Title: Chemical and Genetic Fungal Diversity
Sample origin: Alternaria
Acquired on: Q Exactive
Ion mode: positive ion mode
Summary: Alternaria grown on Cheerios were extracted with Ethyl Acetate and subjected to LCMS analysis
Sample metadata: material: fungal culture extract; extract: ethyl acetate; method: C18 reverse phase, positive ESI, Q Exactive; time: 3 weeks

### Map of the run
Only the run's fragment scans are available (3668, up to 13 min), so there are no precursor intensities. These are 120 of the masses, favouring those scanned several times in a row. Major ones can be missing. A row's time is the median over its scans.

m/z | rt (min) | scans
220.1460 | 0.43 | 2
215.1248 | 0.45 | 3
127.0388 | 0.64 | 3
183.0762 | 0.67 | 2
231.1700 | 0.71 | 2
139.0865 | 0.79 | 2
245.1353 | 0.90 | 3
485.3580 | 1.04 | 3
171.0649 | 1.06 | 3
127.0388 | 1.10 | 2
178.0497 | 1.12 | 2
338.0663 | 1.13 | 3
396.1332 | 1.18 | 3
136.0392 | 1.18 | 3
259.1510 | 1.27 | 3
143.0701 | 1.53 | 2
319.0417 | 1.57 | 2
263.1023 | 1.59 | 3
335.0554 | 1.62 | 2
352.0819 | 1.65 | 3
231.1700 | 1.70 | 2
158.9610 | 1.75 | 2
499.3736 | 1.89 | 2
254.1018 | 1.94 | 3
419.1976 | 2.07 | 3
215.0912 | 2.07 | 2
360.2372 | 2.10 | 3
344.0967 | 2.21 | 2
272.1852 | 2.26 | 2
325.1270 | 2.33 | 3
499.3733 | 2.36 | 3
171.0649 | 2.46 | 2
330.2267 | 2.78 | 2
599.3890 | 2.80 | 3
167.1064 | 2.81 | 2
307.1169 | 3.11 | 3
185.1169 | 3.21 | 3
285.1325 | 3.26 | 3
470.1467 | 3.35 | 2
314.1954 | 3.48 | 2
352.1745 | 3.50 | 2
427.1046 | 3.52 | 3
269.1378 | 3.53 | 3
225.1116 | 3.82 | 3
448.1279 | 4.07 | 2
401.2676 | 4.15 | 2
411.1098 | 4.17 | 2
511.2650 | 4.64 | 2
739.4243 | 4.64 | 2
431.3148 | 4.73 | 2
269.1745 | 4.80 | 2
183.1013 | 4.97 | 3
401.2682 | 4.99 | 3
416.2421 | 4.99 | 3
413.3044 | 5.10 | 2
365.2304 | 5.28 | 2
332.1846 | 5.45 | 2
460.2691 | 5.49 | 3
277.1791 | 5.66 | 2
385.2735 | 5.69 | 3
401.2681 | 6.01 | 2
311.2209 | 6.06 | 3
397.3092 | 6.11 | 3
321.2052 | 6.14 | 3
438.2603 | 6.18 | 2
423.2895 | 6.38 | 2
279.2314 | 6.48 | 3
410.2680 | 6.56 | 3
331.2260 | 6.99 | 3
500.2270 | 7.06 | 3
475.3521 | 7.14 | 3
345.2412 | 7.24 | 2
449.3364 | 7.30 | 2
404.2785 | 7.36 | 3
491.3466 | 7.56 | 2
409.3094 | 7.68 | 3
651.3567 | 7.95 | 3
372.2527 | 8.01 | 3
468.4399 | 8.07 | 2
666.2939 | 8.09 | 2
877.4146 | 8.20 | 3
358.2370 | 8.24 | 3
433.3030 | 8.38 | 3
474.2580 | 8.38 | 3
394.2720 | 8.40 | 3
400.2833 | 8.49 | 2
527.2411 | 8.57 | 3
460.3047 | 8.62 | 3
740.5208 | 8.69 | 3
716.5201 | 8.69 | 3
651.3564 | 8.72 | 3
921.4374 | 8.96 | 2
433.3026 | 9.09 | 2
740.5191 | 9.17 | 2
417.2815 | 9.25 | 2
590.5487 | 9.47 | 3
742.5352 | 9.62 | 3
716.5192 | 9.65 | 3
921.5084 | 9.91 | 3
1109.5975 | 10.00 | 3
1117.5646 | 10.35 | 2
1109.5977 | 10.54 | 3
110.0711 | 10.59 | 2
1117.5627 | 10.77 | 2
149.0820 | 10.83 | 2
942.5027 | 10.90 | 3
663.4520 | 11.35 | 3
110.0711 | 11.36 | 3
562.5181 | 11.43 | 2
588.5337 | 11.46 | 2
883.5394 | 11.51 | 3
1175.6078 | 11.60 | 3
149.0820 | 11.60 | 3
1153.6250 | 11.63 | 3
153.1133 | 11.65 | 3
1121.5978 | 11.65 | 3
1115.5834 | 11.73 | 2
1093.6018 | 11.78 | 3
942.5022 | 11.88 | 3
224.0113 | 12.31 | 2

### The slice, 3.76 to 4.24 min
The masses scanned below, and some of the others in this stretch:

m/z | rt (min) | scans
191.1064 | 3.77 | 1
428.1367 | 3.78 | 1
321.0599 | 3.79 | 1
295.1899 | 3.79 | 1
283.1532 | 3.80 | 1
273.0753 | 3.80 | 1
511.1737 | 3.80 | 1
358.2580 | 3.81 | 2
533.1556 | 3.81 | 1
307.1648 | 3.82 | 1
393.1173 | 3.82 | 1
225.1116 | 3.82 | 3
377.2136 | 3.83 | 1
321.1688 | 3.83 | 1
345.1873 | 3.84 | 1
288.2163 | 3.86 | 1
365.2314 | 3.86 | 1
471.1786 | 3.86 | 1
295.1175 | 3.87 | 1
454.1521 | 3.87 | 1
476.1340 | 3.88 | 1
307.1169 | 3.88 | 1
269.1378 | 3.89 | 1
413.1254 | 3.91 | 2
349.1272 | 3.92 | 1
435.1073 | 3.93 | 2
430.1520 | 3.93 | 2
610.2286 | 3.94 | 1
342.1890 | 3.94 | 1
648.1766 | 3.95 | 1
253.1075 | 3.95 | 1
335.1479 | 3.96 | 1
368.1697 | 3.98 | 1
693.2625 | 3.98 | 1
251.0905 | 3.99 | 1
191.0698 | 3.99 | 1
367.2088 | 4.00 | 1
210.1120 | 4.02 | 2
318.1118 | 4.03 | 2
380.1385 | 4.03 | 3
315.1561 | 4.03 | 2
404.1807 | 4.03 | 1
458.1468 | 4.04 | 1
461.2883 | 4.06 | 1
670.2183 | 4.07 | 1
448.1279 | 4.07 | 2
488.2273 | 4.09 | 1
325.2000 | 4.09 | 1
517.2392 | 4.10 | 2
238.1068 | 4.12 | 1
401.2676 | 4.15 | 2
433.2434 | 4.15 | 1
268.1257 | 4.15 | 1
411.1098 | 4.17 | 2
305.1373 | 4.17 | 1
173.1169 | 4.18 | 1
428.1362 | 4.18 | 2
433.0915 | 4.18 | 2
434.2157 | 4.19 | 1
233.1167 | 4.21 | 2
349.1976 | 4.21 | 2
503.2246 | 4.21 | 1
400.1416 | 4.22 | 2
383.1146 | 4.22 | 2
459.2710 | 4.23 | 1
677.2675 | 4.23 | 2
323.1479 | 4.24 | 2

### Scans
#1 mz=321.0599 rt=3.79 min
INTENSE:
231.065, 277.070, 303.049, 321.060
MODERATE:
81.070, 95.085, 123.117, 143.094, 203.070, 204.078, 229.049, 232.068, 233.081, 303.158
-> [M+H]+ of C15H12O8; a weak lead is alternarian acid, COc1cc(O)c(C(=O)O)c(-c2c(C)cc(C(=O)O)oc2=O)c1 or something close to it. Confidence 0.54.
Structure candidates for C15H12O8 [M+H]+, most likely first:
- alternarian acid, COc1cc(O)c(C(=O)O)c(-c2c(C)cc(C(=O)O)oc2=O)c1, p=10%
- Alternatain B, COc1cc(O)c(C(=O)O)c(-c2cc(=O)oc(C(=O)O)c2C)c1, p=5%
- not listed, p=85%
Peak formulas, by exact mass:
- m/z 203.070 C12H11O3+
- m/z 229.049 C13H9O4+ (C2H4O4 lost)
- m/z 231.065 C13H11O4+ (C2H2O4 lost)
- m/z 233.081 C13H13O4+ (C2O4 lost)
- m/z 277.070 C14H13O6+ (CO2 lost)
- m/z 303.049 C15H11O7+ (H2O lost)
- m/z 321.060 precursor

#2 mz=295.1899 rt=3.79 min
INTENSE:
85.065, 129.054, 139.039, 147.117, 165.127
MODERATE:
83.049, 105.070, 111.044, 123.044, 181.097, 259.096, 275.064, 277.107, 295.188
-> Likely formula C17H26O4 ([M+H]+, ion C17H27O4+). Confidence 0.74.
Peak formulas, by exact mass:
- m/z 83.049 C5H7O+
- m/z 85.065 C5H9O+
- m/z 105.070 C8H9+
- m/z 111.044 C6H7O2+
- m/z 123.044 C7H7O2+
- m/z 129.054 C6H9O3+
- m/z 139.039 C7H7O3+
- m/z 147.117 C11H15+
- m/z 165.127 C11H17O+
- m/z 295.188 precursor

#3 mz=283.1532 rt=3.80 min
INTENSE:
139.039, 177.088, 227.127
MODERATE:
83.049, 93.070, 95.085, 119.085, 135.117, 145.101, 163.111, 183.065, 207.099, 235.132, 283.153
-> Ion formula probably C15H23O5+. Confidence 0.77.
Peak formulas, by exact mass:
- m/z 83.049 C5H7O+
- m/z 93.070 C7H9+
- m/z 95.085 C7H11+
- m/z 119.085 C9H11+
- m/z 135.117 C10H15+
- m/z 139.039 C7H7O3+
- m/z 145.101 C11H13+
- m/z 163.111 C11H15O+
- m/z 183.065 C9H11O4+
- m/z 227.127 C12H19O4+ (C3H4O lost)
- m/z 235.132 C14H19O3+ (CH4O2 lost)
- m/z 283.153 precursor

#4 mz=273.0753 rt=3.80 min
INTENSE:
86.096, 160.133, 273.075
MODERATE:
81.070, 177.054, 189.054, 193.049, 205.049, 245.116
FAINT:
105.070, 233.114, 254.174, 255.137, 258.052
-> By mass alone: 105.070 C8H9+, 86.096 C5H12N+. No confident formula. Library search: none.

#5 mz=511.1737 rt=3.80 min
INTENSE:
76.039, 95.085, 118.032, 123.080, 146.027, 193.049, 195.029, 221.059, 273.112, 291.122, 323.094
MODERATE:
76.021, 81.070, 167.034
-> Likely formula C23H30N2O9S ([M+H]+, ion C23H31N2O9S+). Confidence 0.93.
Structure candidates for C23H30N2O9S [M+H]+, most likely first:
- CC(=O)NC(CSC1CCCC(C)OC(=O)Cc2cc(O)cc(O)c2C(=O)C1)C(=O)NCC(=O)O (in silico), p=22%
- not listed, p=78%
Peak formulas, by exact mass:
- m/z 76.021 C2H6NS+
- m/z 76.039 C2H6NO2+
- m/z 81.070 C6H9+
- m/z 95.085 C7H11+
- m/z 118.032 C4H8NOS+
- m/z 123.080 C8H11O+
- m/z 146.027 C5H8NO2S+
- m/z 167.034 C8H7O4+
- m/z 193.049 C10H9O4+
- m/z 195.029 C9H7O5+
- m/z 291.122 C16H19O5+
- m/z 323.094 C16H19O5S+

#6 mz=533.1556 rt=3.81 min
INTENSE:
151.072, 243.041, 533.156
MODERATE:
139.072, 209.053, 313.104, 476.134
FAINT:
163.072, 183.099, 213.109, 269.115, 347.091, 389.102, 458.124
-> Comes out with scan 5, and the two masses fit one molecule, C23H30N2O9S, as [M+H]+ there and [M+Na]+ here. So this ion is probably C23H30N2NaO9S+.
Peak formulas, by exact mass:
- m/z 139.072 C6H12NaO2+
- m/z 151.072 C7H12NaO2+
- m/z 163.072 C8H12NaO2+
- m/z 183.099 C8H16NaO3+
- m/z 209.053 C7H10N2NaO4+
- m/z 213.109 C9H18NaO4+
- m/z 269.115 C15H18NaO3+
- m/z 458.124 C21H25NNaO7S+ (C2H5NO2 lost)
- m/z 476.134 C21H27NNaO8S+ (C2H3NO lost)
- m/z 533.156 precursor

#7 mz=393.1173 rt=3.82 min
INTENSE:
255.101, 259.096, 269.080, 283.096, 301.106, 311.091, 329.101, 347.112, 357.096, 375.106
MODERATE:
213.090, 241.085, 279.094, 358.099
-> Likely formula C19H20O9 ([M+H]+, ion C19H21O9+). Confidence 0.85.
Peak formulas, by exact mass:
- m/z 213.090 C14H13O2+
- m/z 241.085 C15H13O3+
- m/z 255.101 C16H15O3+
- m/z 259.096 C15H15O4+
- m/z 269.080 C16H13O4+
- m/z 283.096 C17H15O4+
- m/z 301.106 C17H17O5+ (C2H4O4 lost)
- m/z 311.091 C18H15O5+
- m/z 329.101 C18H17O6+ (CH2O2 + H2O lost)
- m/z 347.112 C18H19O7+ (CH2O2 lost)
- m/z 357.096 C19H17O7+ (2 H2O lost)
- m/z 375.106 C19H19O8+ (H2O lost)

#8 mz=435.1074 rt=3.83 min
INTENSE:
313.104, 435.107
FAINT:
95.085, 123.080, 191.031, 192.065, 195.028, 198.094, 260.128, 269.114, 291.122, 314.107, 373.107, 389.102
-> Likely Sumalarin C, CC1CCCC(SCC(O)C(=O)O)CC(=O)c2c(O)cc(O)cc2CC(=O)O1 or a close isomer (C19H24O8S, [M+Na]+). Confidence 0.87. Likely class: Macrolides and analogues.
Structure candidates for C19H24O8S [M+Na]+, most likely first:
- Sumalarin C, CC1CCCC(SCC(O)C(=O)O)CC(=O)c2c(O)cc(O)cc2CC(=O)O1, p=36%
- not listed, p=64%
Peak formulas, by exact mass:
- m/z 95.085 C7H11+
- m/z 123.080 C8H11O+
- m/z 191.031 C8H8NaO4+
- m/z 195.028 C9H7O5+
- m/z 269.114 C15H18NaO3+
- m/z 291.122 C16H19O5+
- m/z 313.104 C16H18NaO5+
- m/z 373.107 C18H22NaO5S+ (CH2O3 lost)
- m/z 389.102 C18H22NaO6S+ (CH2O2 lost)
- m/z 435.107 precursor

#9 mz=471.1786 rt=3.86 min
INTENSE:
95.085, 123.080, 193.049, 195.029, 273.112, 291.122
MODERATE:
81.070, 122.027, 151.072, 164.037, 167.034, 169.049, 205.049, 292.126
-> Likely formula C21H27NO8S ([M+NH4]+, ion C21H31N2O8S+). Confidence 0.99. Likely class: Carboxylic acids and derivatives.
Structure candidates for C21H27NO8S [M+NH4]+, most likely first:
- CC(=O)NC(CSC1CCCC(C)OC(=O)Cc2cc(O)cc(O)c2C(=O)C1)C(=O)O (in silico), p=16%
- not listed, p=84%
Peak formulas, by exact mass:
- m/z 81.070 C6H9+
- m/z 95.085 C7H11+
- m/z 122.027 C3H8NO2S+
- m/z 123.080 C8H11O+
- m/z 164.037 C5H10NO3S+
- m/z 167.034 C8H7O4+
- m/z 169.049 C8H9O4+
- m/z 193.049 C10H9O4+
- m/z 195.029 C9H7O5+
- m/z 205.049 C11H9O4+
- m/z 291.122 C16H19O5+

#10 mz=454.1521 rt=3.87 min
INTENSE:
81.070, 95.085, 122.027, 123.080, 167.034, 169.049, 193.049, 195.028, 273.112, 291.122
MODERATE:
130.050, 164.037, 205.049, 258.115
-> Comes out with scan 9, and together they fit one molecule, C21H27NO8S, as [M+NH4]+ there and [M+H]+ here. So this ion is probably C21H28NO8S+.
Structure candidates for C21H27NO8S [M+H]+, most likely first:
- CC(=O)NC(CSC1CCCC(C)OC(=O)Cc2cc(O)cc(O)c2C(=O)C1)C(=O)O (in silico), p=20%
- not listed, p=80%
Peak formulas, by exact mass:
- m/z 81.070 C6H9+
- m/z 95.085 C7H11+
- m/z 122.027 C3H8NO2S+
- m/z 123.080 C8H11O+
- m/z 130.050 C5H8NO3+
- m/z 164.037 C5H10NO3S+
- m/z 167.034 C8H7O4+
- m/z 169.049 C8H9O4+
- m/z 193.049 C10H9O4+
- m/z 195.028 C9H7O5+
- m/z 205.049 C11H9O4+
- m/z 258.115 C12H20NO3S+
- m/z 273.112 C16H17O4+
- m/z 291.122 C16H19O5+

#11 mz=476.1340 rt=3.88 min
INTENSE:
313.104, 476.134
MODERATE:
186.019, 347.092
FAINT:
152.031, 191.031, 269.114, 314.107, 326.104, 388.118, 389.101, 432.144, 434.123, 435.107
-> Appears at about the same time as scan 9, and together they fit one molecule, C21H27NO8S, as [M+NH4]+ there and [M+Na]+ here. The ion is then C21H27NNaO8S+.
Structure candidates for C21H27NO8S [M+Na]+, most likely first:
- CC(=O)NC(CSC1CCCC(C)OC(=O)Cc2cc(O)cc(O)c2C(=O)C1)C(=O)O (in silico), p=16%
- not listed, p=84%
Peak formulas, by exact mass:
- m/z 152.031 C5H7NNaO3+
- m/z 186.019 C5H9NNaO3S+
- m/z 191.031 C8H8NaO4+
- m/z 269.114 C15H18NaO3+
- m/z 313.104 C16H18NaO5+
- m/z 347.092 C16H20NaO5S+
- m/z 388.118 C18H23NNaO5S+ (C3H4O3 lost)
- m/z 432.144 C20H27NNaO6S+ (CO2 lost)
- m/z 476.134 precursor

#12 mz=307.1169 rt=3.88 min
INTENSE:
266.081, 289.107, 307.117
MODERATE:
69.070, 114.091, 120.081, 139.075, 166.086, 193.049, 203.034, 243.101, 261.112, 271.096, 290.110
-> Losses from the precursor: H2O to 289.107, 2 H2O to 271.096, CH2O2 to 261.112, CH2O2 + H2O to 243.101. By mass alone: 120.081 C8H10N+, 114.091 C6H12NO+, 69.070 C5H9+. No confident formula. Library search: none.

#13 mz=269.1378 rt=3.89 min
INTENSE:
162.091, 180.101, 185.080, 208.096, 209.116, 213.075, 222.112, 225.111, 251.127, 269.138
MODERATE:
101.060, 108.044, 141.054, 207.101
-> Likely formula C14H20O5 ([M+H]+, ion C14H21O5+). Confidence 0.72.
Structure candidates for C14H20O5 [M+H]+, most likely first:
- CCCCCc1oc(CCC(=O)O)c(C(=O)O)c1C, p=24%
- COc1cc(C(C)=CC(C)(O)C(C)O)oc(=O)c1C, p=15%
- not listed, p=61%
Peak formulas, by exact mass:
- m/z 101.060 C5H9O2+
- m/z 141.054 C7H9O3+
- m/z 185.080 C9H13O4+ (C5H8O lost)
- m/z 207.101 C12H15O3+ (C2H6O2 lost)
- m/z 209.116 C12H17O3+ (C2H4O2 lost)
- m/z 213.075 C10H13O5+ (C4H8 lost)
- m/z 225.111 C12H17O4+ (C2H4O lost)
- m/z 251.127 C14H19O4+ (H2O lost)
- m/z 269.138 precursor

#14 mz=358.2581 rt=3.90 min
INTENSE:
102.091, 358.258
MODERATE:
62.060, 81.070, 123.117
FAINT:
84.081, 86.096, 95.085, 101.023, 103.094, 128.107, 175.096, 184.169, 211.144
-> Ion formula probably C19H36NO5+. Confidence 0.61.
Structure candidates for C19H35NO5 [M+H]+, most likely first:
- CCCCOC(=O)CCC(=O)OC1CC(C)(C)N(CCO)C(C)(C)C1 (in silico), p=12%
- not listed, p=88%
Peak formulas, by exact mass:
- m/z 62.060 C2H8NO+
- m/z 81.070 C6H9+
- m/z 101.023 C4H5O3+
- m/z 102.091 C5H12NO+
- m/z 123.117 C9H15+
- m/z 358.258 precursor

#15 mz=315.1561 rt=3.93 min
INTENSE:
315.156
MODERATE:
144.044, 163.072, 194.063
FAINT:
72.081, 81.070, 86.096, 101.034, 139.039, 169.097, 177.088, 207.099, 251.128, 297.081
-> By mass alone: 169.097 C8H13N2O2+, 139.039 C7H7O3+, 101.034 C3H5N2O2+, 86.096 C5H12N+, 81.070 C6H9+, 72.081 C4H10N+. No confident formula. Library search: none.

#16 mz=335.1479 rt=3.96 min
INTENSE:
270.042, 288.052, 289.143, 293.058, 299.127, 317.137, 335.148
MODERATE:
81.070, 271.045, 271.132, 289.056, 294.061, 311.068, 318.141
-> Ion formula probably C18H23O6+. This scan alone may not settle the call. Confidence 0.86.
Peak formulas, by exact mass:
- m/z 81.070 C6H9+
- m/z 271.132 C17H19O3+ (CH2O2 + H2O lost)
- m/z 289.143 C17H21O4+ (CH2O2 lost)
- m/z 299.127 C18H19O4+ (2 H2O lost)
- m/z 317.137 C18H21O5+ (H2O lost)
- m/z 335.148 precursor

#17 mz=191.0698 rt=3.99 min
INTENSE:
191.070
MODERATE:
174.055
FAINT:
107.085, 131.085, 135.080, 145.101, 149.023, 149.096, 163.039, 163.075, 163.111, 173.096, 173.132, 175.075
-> Ion formula probably C11H11O3+. This scan alone may not settle the call.

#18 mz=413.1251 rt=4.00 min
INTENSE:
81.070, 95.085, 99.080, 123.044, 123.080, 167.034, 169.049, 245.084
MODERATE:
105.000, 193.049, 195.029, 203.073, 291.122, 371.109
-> Comes out with scan 8, and the two masses fit one molecule, C19H24O8S, as [M+Na]+ there and [M+H]+ here. That would make the ion C19H25O8S+.
Structure candidates for C19H24O8S [M+H]+, most likely first:
- Sumalarin C, CC1CCCC(SCC(O)C(=O)O)CC(=O)c2c(O)cc(O)cc2CC(=O)O1, p=23%
- not listed, p=77%
Peak formulas, by exact mass:
- m/z 81.070 C6H9+
- m/z 95.085 C7H11+
- m/z 99.080 C6H11O+
- m/z 105.000 C3H5O2S+
- m/z 123.044 C7H7O2+
- m/z 123.080 C8H11O+
- m/z 167.034 C8H7O4+
- m/z 169.049 C8H9O4+
- m/z 193.049 C10H9O4+
- m/z 195.029 C9H7O5+
- m/z 203.073 C9H15O3S+
- m/z 245.084 C11H17O4S+
- m/z 291.122 C16H19O5+

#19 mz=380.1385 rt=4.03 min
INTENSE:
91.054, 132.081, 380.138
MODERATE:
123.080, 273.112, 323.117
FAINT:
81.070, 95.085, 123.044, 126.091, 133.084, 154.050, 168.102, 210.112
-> Tentatively Benzomalvin B, CN1C(=O)c2ccccc2-n2c(nc3ccccc3c2=O)C1=Cc1ccccc1 (C24H17N3O2, [M+H]+). Confidence 0.69. Likely class: Pyrimidodiazepines.
Structure candidates for C24H17N3O2 [M+H]+, most likely first:
- Benzomalvin B, CN1C(=O)c2ccccc2-n2c(nc3ccccc3c2=O)C1=Cc1ccccc1, p=69%
- not listed, p=31%
Peak formulas, by exact mass:
- m/z 81.070 C6H9+
- m/z 91.054 C7H7+
- m/z 132.081 C9H10N+
- m/z 323.117 C22H15N2O+ (C2H3NO lost)
- m/z 380.138 precursor

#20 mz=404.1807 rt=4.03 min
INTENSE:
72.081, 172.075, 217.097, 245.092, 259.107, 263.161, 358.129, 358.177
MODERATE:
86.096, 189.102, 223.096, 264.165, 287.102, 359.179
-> Likely formula C20H25N3O6 ([M+H]+, ion C20H26N3O6+). Confidence 0.80.
Peak formulas, by exact mass:
- m/z 72.081 C4H10N+
- m/z 86.096 C5H12N+
- m/z 172.075 C11H10NO+
- m/z 189.102 C11H13N2O+
- m/z 217.097 C12H13N2O2+
- m/z 223.096 C12H15O4+
- m/z 245.092 C13H13N2O3+
- m/z 259.107 C14H15N2O3+
- m/z 263.161 C14H21N3O2+•
- m/z 287.102 C15H15N2O4+
- m/z 358.129 C19H20NO6+ (CH6N2 lost)
- m/z 358.177 C19H24N3O4+ (CH2O2 lost)

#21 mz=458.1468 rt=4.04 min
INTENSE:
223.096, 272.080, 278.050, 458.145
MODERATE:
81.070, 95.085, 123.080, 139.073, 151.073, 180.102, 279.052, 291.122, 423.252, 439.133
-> By mass alone: 123.080 C8H11O+, 95.085 C7H11+, 81.070 C6H9+. No confident formula. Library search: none.

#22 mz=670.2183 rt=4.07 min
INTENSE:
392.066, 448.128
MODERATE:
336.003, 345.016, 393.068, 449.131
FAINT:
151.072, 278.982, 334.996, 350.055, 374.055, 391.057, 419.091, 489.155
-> Tentative formulas, best first: C34H37N3NaO8S+ 0.09. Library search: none.

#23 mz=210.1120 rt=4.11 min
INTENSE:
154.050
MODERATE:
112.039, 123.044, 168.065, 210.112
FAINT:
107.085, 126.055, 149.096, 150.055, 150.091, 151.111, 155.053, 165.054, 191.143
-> Likely formula C11H15NO3 ([M+H]+, ion C11H16NO3+). Confidence 0.87.
Peak formulas, by exact mass:
- m/z 112.039 C5H6NO2+ (C6H10O lost)
- m/z 123.044 C7H7O2+ (C4H9NO lost)
- m/z 154.050 C7H8NO3+ (C4H8 lost)
- m/z 168.065 C8H10NO3+ (C3H6 lost)
- m/z 210.112 precursor

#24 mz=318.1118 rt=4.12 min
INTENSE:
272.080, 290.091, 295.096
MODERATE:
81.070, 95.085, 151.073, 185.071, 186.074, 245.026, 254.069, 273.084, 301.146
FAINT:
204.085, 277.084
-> By mass alone: 95.085 C7H11+, 81.070 C6H9+. No confident formula. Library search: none.

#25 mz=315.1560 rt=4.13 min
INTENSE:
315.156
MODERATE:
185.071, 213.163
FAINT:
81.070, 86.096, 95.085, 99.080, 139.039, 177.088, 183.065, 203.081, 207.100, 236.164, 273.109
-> Losses from the precursor: C3H6 to 273.109. By mass alone: 139.039 C7H7O3+, 99.080 C6H11O+, 95.085 C7H11+, 86.096 C5H12N+, 81.070 C6H9+. No confident formula. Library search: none.

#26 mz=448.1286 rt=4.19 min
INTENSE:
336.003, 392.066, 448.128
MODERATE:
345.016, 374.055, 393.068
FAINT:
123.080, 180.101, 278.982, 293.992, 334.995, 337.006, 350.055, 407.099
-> Reads as metal adduct ion. Confidence 0.50.

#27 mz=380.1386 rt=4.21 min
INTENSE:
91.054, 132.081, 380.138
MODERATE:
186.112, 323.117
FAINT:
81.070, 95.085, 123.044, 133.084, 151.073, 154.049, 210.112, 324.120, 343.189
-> Tentatively Benzomalvin B, CN1C(=O)c2ccccc2-n2c(nc3ccccc3c2=O)C1=Cc1ccccc1 (C24H17N3O2, [M+H]+). Confidence 0.70. Likely class: Pyrimidodiazepines.
Structure candidates for C24H17N3O2 [M+H]+, most likely first:
- Benzomalvin B, CN1C(=O)c2ccccc2-n2c(nc3ccccc3c2=O)C1=Cc1ccccc1, p=70%
- not listed, p=30%
Peak formulas, by exact mass:
- m/z 91.054 C7H7+
- m/z 123.044 C7H7O2+
- m/z 132.081 C9H10N+
- m/z 323.117 C22H15N2O+ (C2H3NO lost)
- m/z 380.138 precursor

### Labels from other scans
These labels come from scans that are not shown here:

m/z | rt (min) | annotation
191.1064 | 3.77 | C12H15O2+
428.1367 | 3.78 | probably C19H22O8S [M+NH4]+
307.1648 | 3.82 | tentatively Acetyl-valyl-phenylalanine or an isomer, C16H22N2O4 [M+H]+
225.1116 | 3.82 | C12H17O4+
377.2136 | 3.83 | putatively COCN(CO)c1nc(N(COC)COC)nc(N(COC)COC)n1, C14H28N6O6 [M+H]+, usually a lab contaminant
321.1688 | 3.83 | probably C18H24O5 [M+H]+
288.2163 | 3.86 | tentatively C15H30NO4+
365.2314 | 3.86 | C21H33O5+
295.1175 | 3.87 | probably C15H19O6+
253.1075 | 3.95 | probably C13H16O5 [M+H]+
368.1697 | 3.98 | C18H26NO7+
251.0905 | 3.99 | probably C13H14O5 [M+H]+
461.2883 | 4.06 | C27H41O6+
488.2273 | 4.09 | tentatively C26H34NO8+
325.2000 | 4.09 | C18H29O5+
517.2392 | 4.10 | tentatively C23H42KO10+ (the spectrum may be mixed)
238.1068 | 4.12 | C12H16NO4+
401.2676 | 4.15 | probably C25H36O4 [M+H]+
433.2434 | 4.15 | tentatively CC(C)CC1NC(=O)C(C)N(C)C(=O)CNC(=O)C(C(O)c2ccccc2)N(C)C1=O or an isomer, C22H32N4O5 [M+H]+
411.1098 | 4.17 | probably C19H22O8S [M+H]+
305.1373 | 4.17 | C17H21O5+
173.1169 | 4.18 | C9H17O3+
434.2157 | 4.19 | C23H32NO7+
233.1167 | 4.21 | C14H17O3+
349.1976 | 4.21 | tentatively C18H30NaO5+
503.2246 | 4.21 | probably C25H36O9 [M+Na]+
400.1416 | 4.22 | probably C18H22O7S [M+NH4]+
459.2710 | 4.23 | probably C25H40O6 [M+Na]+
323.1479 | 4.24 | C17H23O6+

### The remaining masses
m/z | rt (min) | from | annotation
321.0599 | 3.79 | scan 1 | tentatively alternarian acid or an isomer, C15H12O8 [M+H]+
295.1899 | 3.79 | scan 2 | probably C17H26O4 [M+H]+
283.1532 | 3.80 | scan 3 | tentatively C15H23O5+
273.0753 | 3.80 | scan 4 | no label
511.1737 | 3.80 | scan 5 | probably C23H30N2O9S [M+H]+
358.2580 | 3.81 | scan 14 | tentatively C19H36NO5+
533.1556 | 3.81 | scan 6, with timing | probably [M+Na]+ of the molecule that gives 511.1737 (C23H30N2O9S)
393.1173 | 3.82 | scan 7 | probably C19H20O9 [M+H]+
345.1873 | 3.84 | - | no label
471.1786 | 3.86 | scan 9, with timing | probably [M+NH4]+ of the molecule that gives 454.1521 (C21H27NO8S)
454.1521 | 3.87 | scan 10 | probably C21H27NO8S [M+H]+
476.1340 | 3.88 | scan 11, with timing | probably [M+Na]+ of the molecule that gives 454.1521 (C21H27NO8S)
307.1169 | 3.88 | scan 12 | no label
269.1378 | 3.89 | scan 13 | probably C14H20O5 [M+H]+
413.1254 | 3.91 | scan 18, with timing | probably [M+H]+ of the molecule that gives 435.1073 (likely Sumalarin C or an isomer)
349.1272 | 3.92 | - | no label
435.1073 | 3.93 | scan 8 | likely Sumalarin C or an isomer, C19H24O8S [M+Na]+
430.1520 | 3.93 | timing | probably [M+NH4]+ of the molecule that gives 435.1073 (likely Sumalarin C or an isomer)
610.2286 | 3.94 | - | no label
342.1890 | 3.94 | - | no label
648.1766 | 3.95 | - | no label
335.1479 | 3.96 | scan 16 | tentatively C18H23O6+
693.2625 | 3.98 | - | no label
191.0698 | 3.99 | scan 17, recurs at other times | tentatively C11H11O3+ (perhaps background, or a peak's tail)
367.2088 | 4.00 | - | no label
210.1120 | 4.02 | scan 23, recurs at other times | probably C11H15NO3 [M+H]+ (perhaps background, or a peak's tail)
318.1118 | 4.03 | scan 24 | no label
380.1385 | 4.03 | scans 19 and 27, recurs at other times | tentatively Benzomalvin B, C24H17N3O2 [M+H]+ (perhaps background, or a peak's tail)
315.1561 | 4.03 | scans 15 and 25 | no label
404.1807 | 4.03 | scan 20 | probably C20H25N3O6 [M+H]+
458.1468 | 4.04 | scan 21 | no label
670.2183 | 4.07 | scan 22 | no label
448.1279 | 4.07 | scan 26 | probably a metal adduct ion
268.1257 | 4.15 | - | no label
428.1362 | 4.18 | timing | probably [M+NH4]+ of the molecule that gives 411.1098 (C19H22O8S)
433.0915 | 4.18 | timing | probably [M+Na]+ of the molecule that gives 411.1098 (C19H22O8S)
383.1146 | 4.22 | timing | probably [M+H]+ of the molecule that gives 400.1416 (C18H22O7S)
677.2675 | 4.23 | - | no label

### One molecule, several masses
- At 3.80 min, 2 masses probably come from one molecule, C23H30N2O9S: 511.1737 [M+H]+ and 533.1556 [M+Na]+.
- At 3.87 min, 3 masses probably come from one molecule, C21H27NO8S: 454.1521 [M+H]+, 476.1340 [M+Na]+ and 471.1786 [M+NH4]+.
- At 3.93 min, 3 masses probably come from one molecule, likely Sumalarin C or an isomer (C19H24O8S): 435.1073 [M+Na]+, 413.1254 [M+H]+ and 430.1520 [M+NH4]+.
- At 4.17 min, 3 masses probably come from one molecule, C19H22O8S: 411.1098 [M+H]+, 433.0915 [M+Na]+ and 428.1362 [M+NH4]+.
- At 4.22 min, 2 masses probably come from one molecule, C18H22O7S: 400.1416 [M+NH4]+ and 383.1146 [M+H]+.